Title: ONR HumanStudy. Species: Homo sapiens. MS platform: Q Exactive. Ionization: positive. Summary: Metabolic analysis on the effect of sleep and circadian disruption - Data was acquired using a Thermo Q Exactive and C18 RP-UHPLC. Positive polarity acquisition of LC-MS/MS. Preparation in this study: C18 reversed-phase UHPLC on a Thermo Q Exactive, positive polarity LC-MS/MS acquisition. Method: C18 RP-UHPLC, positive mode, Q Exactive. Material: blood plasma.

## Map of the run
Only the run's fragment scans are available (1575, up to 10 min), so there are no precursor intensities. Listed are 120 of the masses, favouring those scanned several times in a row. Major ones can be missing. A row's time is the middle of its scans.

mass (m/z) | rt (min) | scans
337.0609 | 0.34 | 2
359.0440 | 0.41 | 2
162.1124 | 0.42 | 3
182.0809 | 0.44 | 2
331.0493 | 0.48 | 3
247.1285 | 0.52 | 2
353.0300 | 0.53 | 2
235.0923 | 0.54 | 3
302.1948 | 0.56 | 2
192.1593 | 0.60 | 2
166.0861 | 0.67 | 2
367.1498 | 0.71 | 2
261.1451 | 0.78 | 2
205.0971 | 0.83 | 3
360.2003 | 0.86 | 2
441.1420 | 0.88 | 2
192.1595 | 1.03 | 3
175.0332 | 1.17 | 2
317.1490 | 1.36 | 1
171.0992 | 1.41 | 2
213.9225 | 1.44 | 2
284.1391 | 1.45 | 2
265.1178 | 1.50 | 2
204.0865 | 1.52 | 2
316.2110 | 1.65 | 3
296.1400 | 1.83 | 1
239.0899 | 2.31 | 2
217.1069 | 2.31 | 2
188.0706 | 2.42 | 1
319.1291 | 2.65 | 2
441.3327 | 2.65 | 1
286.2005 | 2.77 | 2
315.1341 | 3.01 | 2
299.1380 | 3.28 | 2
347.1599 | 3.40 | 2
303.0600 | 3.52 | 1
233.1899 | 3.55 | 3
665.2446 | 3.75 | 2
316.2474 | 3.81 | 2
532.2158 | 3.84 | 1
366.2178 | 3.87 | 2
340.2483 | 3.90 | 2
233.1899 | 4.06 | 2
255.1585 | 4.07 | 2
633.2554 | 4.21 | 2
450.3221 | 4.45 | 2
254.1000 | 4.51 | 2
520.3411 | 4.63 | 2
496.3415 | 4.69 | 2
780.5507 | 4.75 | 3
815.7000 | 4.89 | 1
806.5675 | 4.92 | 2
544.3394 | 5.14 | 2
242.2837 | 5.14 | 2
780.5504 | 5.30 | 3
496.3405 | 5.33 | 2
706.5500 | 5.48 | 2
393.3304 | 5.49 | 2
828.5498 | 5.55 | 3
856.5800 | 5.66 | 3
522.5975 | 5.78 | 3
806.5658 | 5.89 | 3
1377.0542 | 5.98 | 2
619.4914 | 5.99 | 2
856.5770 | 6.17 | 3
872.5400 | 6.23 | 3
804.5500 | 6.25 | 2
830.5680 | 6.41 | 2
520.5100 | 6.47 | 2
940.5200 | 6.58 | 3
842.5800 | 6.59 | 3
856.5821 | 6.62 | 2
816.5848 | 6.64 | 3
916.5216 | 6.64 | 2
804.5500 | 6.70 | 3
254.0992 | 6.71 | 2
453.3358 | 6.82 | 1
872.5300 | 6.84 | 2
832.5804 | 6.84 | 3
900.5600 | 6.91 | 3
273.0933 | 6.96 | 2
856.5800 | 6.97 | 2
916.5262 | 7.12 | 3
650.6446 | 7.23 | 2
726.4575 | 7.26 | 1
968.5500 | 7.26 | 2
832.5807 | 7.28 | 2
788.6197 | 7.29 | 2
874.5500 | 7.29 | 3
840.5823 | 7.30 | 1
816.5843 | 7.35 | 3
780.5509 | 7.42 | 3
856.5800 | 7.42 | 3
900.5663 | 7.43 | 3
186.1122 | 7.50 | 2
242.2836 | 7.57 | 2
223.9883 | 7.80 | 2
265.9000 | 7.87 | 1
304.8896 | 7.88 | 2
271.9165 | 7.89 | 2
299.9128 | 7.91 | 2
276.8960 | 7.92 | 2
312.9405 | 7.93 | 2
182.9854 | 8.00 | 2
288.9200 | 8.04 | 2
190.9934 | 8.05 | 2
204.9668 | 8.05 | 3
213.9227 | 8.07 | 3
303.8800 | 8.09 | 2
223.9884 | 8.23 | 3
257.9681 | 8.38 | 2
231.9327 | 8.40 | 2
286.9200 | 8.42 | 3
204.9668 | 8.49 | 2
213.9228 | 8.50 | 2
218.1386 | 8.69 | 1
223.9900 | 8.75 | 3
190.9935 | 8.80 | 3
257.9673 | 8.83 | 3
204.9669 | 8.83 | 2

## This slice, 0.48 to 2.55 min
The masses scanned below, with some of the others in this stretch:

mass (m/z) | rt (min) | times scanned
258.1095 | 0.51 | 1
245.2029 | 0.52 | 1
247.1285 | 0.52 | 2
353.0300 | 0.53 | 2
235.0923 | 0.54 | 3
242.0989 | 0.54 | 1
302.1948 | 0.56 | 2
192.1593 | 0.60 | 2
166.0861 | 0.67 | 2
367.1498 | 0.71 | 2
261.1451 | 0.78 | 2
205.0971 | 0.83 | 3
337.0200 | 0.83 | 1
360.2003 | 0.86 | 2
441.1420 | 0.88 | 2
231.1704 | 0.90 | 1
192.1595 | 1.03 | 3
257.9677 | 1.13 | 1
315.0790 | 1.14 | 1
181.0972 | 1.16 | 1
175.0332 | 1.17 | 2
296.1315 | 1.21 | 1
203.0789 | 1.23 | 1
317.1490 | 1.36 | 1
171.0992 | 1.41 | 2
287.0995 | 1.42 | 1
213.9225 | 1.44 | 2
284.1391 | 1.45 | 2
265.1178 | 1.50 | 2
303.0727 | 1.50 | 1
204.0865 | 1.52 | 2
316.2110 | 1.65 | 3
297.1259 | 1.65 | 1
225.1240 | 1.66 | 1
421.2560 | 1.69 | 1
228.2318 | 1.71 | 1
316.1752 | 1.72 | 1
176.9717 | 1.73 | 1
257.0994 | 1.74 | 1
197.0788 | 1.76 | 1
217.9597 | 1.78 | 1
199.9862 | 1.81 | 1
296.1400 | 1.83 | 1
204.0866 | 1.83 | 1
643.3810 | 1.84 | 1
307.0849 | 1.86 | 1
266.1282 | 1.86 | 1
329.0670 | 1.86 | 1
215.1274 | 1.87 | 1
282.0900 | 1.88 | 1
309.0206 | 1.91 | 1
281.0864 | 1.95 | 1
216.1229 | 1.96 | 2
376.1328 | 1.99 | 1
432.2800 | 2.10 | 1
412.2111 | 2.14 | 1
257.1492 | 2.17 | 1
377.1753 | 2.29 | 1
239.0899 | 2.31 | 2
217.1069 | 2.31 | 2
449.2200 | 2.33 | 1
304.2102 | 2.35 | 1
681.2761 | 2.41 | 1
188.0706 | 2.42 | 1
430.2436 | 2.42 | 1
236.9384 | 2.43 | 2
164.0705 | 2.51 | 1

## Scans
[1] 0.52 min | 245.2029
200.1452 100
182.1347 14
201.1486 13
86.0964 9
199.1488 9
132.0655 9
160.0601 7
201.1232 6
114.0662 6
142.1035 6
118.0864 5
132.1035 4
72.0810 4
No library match. Formula: undetermined. Neutral losses: C2H7N to 200.1452. Fragments with one fitting formula: 86.0964 C5H12N+.

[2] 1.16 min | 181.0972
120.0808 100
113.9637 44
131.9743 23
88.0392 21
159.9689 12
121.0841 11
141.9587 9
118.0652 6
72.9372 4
Ion formula probably C9H13N2O2+.
Annotated peaks: 88.0392 C3H6NO2+ loss of C6H7N; 118.0652 C8H8N+ loss of CH5NO2; 120.0808 C8H10N+ loss of CH3NO2

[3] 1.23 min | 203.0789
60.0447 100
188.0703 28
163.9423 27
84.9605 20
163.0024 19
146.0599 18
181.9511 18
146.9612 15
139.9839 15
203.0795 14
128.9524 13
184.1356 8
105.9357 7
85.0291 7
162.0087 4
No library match. Formula: undetermined. Fragments with one fitting formula: 85.0291 C4H5O2+, 60.0447 C2H6NO+.

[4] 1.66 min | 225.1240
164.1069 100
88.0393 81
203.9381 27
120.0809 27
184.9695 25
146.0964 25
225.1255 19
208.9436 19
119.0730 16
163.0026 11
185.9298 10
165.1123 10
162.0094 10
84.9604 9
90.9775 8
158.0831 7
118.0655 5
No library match. Candidate ion formulas, none certain: C11H17N2O3+ 0.19. Fragments with one fitting formula: 146.0964 C10H12N+, 120.0809 C8H10N+, 118.0655 C8H8N+, 88.0393 C3H6NO2+. Possible markers: 120.0809 (phenylalanine immonium).

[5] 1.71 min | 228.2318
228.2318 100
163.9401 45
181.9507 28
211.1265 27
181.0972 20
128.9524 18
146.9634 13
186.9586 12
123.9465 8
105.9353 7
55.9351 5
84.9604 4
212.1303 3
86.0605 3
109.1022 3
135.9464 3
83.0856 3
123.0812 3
Reads as inorganic or metal-containing ion. This scan alone may not settle the call.

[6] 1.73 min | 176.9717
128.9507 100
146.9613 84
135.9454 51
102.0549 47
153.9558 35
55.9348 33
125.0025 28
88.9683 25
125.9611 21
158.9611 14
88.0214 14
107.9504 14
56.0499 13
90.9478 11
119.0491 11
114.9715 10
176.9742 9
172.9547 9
Reads as inorganic or metal-containing ion.

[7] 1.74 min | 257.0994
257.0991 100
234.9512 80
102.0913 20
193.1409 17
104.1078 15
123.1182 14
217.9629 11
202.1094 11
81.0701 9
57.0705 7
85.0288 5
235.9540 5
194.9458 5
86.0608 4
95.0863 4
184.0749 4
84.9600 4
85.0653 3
Ion formula probably C10H18NaO6+.

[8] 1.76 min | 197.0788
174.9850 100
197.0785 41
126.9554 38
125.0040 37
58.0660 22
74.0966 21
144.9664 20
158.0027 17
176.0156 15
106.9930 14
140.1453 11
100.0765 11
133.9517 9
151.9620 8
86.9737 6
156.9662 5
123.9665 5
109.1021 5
Ion formula probably C8H14NaO4+. The call may need more than this one scan. Some main peaks are unassigned, so the spectrum may be mixed.

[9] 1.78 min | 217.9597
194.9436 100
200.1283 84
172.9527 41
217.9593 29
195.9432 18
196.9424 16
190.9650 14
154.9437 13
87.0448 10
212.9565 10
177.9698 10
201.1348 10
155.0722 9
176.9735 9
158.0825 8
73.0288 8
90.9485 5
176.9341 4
Reads as inorganic or metal-containing ion.

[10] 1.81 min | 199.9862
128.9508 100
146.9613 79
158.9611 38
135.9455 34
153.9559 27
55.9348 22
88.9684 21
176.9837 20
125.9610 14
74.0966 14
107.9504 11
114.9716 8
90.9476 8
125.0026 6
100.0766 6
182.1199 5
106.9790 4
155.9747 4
Reads as inorganic or metal-containing ion.

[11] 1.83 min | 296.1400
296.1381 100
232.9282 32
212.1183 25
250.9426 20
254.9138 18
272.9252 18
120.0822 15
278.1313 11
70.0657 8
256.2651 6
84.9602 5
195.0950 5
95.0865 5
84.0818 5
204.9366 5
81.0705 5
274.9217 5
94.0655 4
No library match. Formula: undetermined. Fragments with one fitting formula: 94.0655 C6H8N+, 81.0705 C6H9+, 70.0657 C4H8N+. Possible markers: 70.0657 (proline immonium).

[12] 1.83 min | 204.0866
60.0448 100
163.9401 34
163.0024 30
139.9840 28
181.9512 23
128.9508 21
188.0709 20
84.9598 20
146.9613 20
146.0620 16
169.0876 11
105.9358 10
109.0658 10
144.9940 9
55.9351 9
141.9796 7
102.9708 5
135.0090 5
Ion formula probably C8H14NO5+. The call may need more than this one scan. Some main peaks are unassigned, so the spectrum may be mixed.

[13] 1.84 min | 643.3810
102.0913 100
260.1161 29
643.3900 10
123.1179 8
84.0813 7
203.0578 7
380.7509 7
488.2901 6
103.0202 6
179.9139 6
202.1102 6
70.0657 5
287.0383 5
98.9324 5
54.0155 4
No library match. Formula: undetermined. Fragments with one fitting formula: 84.0813 C5H10N+, 70.0657 C4H8N+.

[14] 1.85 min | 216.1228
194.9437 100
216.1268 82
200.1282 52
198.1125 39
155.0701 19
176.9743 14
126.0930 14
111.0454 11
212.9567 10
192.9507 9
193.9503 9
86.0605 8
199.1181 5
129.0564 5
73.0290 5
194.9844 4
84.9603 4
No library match. Formula: undetermined. Neutral losses: H2O to 198.1125. Fragments with one fitting formula: 86.0605 C4H8NO+.

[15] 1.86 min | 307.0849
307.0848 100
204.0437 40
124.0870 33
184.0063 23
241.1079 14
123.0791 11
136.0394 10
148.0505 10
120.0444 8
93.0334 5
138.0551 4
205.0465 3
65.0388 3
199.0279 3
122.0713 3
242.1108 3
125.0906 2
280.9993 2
Likely Cc1cc(C)nc(NS(=O)(=O)c2ccc(NC=O)cc2)n1 (C13H14N4O3S, [M+H]+). Likely class: Benzene and substituted derivatives.
Possible structures for C13H14N4O3S [M+H]+ (probability): Cc1cc(C)nc(NS(=O)(=O)c2ccc(NC=O)cc2)n1: 73%; not listed: 27%
Annotated peaks: 65.0388 C5H5+; 93.0334 C6H5O+; 120.0444 C7H6NO+ from *c1ccc(NC=O)cc1; 122.0713 C6H8N3+ from *Nc1nc(C)cc(C)n1; 123.0791 C6H9N3+•; 124.0870 C6H10N3+ from *Nc1nc(C)cc(C)n1; 136.0394 C7H6NO2+ loss of C6H9N3OS; 138.0551 C7H8NO2+ loss of C6H7N3OS; 148.0505 C7H6N3O+ loss of C6H9NO2S; 184.0063 C7H6NO3S+ from *S(=O)(=O)c1ccc(NC=O)cc1; 199.0279 C6H7N4O2S+ loss of C7H8O; 204.0437 C6H10N3O3S+ loss of C7H5N; 241.1079 C13H13N4O+ loss of H2O2S; 307.0848 precursor

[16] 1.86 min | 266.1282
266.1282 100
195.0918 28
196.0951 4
Ion C16H16N3O+, likely [M+H]+ of C16H15N3O; structure open.
Annotated peaks: 195.0918 C13H11N2+ loss of C3H5NO; 266.1282 precursor

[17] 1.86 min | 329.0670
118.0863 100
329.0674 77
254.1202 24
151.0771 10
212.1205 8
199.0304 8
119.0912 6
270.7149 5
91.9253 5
Comes out with scan 15, and together they fit one molecule, C13H14N4O3S, as [M+H]+ there and [M+Na]+ here. That would make the ion C13H14N4NaO3S+.

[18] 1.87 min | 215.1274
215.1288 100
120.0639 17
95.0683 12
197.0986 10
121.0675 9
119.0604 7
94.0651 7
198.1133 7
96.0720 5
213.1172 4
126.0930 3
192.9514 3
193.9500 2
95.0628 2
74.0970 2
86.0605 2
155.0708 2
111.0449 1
Ion formula probably C11H19O4+. This ion alone may not settle the call.

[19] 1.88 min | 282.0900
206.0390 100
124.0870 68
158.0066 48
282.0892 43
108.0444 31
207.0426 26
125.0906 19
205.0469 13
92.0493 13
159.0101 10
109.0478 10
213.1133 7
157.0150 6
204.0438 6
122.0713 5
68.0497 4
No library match. Candidate ion formulas, none certain: C12H16N3O3S+ 0.49. Fragments with one fitting formula: 92.0493 C6H6N+.

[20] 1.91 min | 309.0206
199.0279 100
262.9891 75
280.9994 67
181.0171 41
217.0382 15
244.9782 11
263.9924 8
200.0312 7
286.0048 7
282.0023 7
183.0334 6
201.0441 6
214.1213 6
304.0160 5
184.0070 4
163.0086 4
Likely calcium adduct ion: CaC11H13N2O4S+.

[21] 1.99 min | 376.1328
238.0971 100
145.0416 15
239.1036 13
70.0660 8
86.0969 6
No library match. Candidate ion formulas, none certain: C19H23NO5P+ 0.18. Fragments with one fitting formula: 86.0969 C5H12N+, 70.0660 C4H8N+.

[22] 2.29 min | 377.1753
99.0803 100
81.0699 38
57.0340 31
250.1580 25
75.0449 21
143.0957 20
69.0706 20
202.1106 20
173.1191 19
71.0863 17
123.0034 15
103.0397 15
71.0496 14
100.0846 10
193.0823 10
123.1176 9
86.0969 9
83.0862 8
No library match. Formula: undetermined. Fragments with one fitting formula: 123.1176 C9H15+, 103.0397 C4H7O3+, 86.0969 C5H12N+, 83.0862 C6H11+, 81.0699 C6H9+, 75.0449 C3H7O2+, 71.0863 C5H11+, 71.0496 C4H7O+, 69.0706 C5H9+, 57.0340 C3H5O+.

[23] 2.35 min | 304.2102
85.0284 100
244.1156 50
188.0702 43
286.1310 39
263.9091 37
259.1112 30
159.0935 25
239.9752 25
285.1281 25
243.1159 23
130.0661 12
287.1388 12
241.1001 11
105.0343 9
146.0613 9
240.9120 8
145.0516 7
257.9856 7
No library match. Formula: undetermined. Fragments with one fitting formula: 85.0284 C4H5O2+.

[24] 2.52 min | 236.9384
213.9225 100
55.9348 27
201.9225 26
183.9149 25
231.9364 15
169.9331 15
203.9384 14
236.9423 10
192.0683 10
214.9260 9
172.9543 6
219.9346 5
Reads as inorganic or metal-containing ion.

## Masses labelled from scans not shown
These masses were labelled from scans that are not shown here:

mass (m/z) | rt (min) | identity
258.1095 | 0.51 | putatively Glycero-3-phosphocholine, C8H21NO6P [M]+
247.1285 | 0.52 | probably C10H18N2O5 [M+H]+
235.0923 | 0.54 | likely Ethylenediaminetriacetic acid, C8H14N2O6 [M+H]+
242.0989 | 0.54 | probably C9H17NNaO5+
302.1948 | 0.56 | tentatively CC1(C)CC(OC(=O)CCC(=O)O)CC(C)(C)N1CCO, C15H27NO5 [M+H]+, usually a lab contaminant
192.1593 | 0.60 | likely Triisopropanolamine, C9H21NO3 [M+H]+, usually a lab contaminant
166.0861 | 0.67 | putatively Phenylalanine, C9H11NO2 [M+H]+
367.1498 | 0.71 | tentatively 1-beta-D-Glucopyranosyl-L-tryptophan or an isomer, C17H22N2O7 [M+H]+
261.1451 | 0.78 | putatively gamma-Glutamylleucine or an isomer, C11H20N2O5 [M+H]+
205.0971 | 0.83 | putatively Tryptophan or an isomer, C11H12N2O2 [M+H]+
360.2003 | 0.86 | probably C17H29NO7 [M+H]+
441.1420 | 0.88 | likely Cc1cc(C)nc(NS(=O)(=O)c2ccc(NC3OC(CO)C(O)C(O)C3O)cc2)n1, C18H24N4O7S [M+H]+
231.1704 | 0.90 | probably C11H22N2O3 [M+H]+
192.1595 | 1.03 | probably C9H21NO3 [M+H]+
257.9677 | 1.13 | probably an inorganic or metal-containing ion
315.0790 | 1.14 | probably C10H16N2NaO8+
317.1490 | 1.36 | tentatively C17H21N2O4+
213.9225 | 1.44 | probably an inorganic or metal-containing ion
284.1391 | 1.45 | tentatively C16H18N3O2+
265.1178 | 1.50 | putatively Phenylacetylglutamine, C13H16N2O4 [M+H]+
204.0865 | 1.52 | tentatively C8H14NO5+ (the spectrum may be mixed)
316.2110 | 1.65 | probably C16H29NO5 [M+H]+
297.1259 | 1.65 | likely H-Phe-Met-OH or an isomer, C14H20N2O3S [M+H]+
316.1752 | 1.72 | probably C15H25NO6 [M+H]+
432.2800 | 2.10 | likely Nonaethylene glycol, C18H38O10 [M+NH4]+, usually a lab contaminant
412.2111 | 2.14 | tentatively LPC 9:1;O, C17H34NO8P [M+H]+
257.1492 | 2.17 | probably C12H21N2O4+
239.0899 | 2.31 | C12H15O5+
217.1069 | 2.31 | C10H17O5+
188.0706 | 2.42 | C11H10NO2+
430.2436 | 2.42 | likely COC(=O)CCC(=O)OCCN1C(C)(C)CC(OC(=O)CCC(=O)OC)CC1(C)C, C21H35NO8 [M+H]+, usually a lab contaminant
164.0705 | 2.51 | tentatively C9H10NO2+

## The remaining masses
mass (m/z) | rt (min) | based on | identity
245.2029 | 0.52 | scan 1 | unassigned
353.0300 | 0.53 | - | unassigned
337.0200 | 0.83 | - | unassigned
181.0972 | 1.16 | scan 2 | tentatively C9H13N2O2+
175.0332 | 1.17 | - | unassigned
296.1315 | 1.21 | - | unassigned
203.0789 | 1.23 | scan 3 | unassigned
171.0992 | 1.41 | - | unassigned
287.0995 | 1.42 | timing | probably [M+Na]+ of the molecule that gives 265.1178 (putatively Phenylacetylglutamine)
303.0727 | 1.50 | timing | probably [M+K]+ of the molecule that gives 265.1178 (putatively Phenylacetylglutamine)
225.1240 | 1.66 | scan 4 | unassigned
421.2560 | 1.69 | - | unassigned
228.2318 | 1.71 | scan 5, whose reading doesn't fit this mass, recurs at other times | unassigned (perhaps background, or a peak's tail)
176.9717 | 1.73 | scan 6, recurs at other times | probably an inorganic or metal-containing ion (perhaps background, or a peak's tail)
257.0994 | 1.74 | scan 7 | tentatively C10H18NaO6+
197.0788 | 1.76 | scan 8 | tentatively C8H14NaO4+ (the spectrum may be mixed)
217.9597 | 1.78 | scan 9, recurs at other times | probably an inorganic or metal-containing ion (perhaps background, or a peak's tail)
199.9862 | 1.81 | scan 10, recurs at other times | probably an inorganic or metal-containing ion (perhaps background, or a peak's tail)
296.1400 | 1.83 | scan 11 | unassigned
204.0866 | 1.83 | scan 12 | tentatively C8H14NO5+ (the spectrum may be mixed)
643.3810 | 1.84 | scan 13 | unassigned
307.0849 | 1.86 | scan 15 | likely Cc1cc(C)nc(NS(=O)(=O)c2ccc(NC=O)cc2)n1, C13H14N4O3S [M+H]+
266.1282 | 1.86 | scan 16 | probably C16H15N3O [M+H]+
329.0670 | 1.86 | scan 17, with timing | probably [M+Na]+ of the molecule that gives 307.0849 (likely Cc1cc(C)nc(NS(=O)(=O)c2ccc(NC=O)cc2)n1)
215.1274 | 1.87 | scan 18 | tentatively C11H19O4+
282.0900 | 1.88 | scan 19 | unassigned
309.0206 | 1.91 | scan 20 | probably a calcium adduct ion
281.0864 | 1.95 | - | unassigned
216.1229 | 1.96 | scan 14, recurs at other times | unassigned (perhaps background, or a peak's tail)
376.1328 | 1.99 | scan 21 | unassigned
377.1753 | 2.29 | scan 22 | unassigned
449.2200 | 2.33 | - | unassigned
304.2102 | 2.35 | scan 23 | unassigned
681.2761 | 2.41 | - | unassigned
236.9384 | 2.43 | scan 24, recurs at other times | probably an inorganic or metal-containing ion (perhaps background, or a peak's tail)

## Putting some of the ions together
- At 1.50 min, 3 masses probably come from one molecule, putatively Phenylacetylglutamine (C13H16N2O4): 265.1178 [M+H]+, 287.0995 [M+Na]+ and 303.0727 [M+K]+.
- At 1.86 min, 2 masses probably come from one molecule, likely Cc1cc(C)nc(NS(=O)(=O)c2ccc(NC=O)cc2)n1 (C13H14N4O3S): 307.0849 [M+H]+ and 329.0670 [M+Na]+.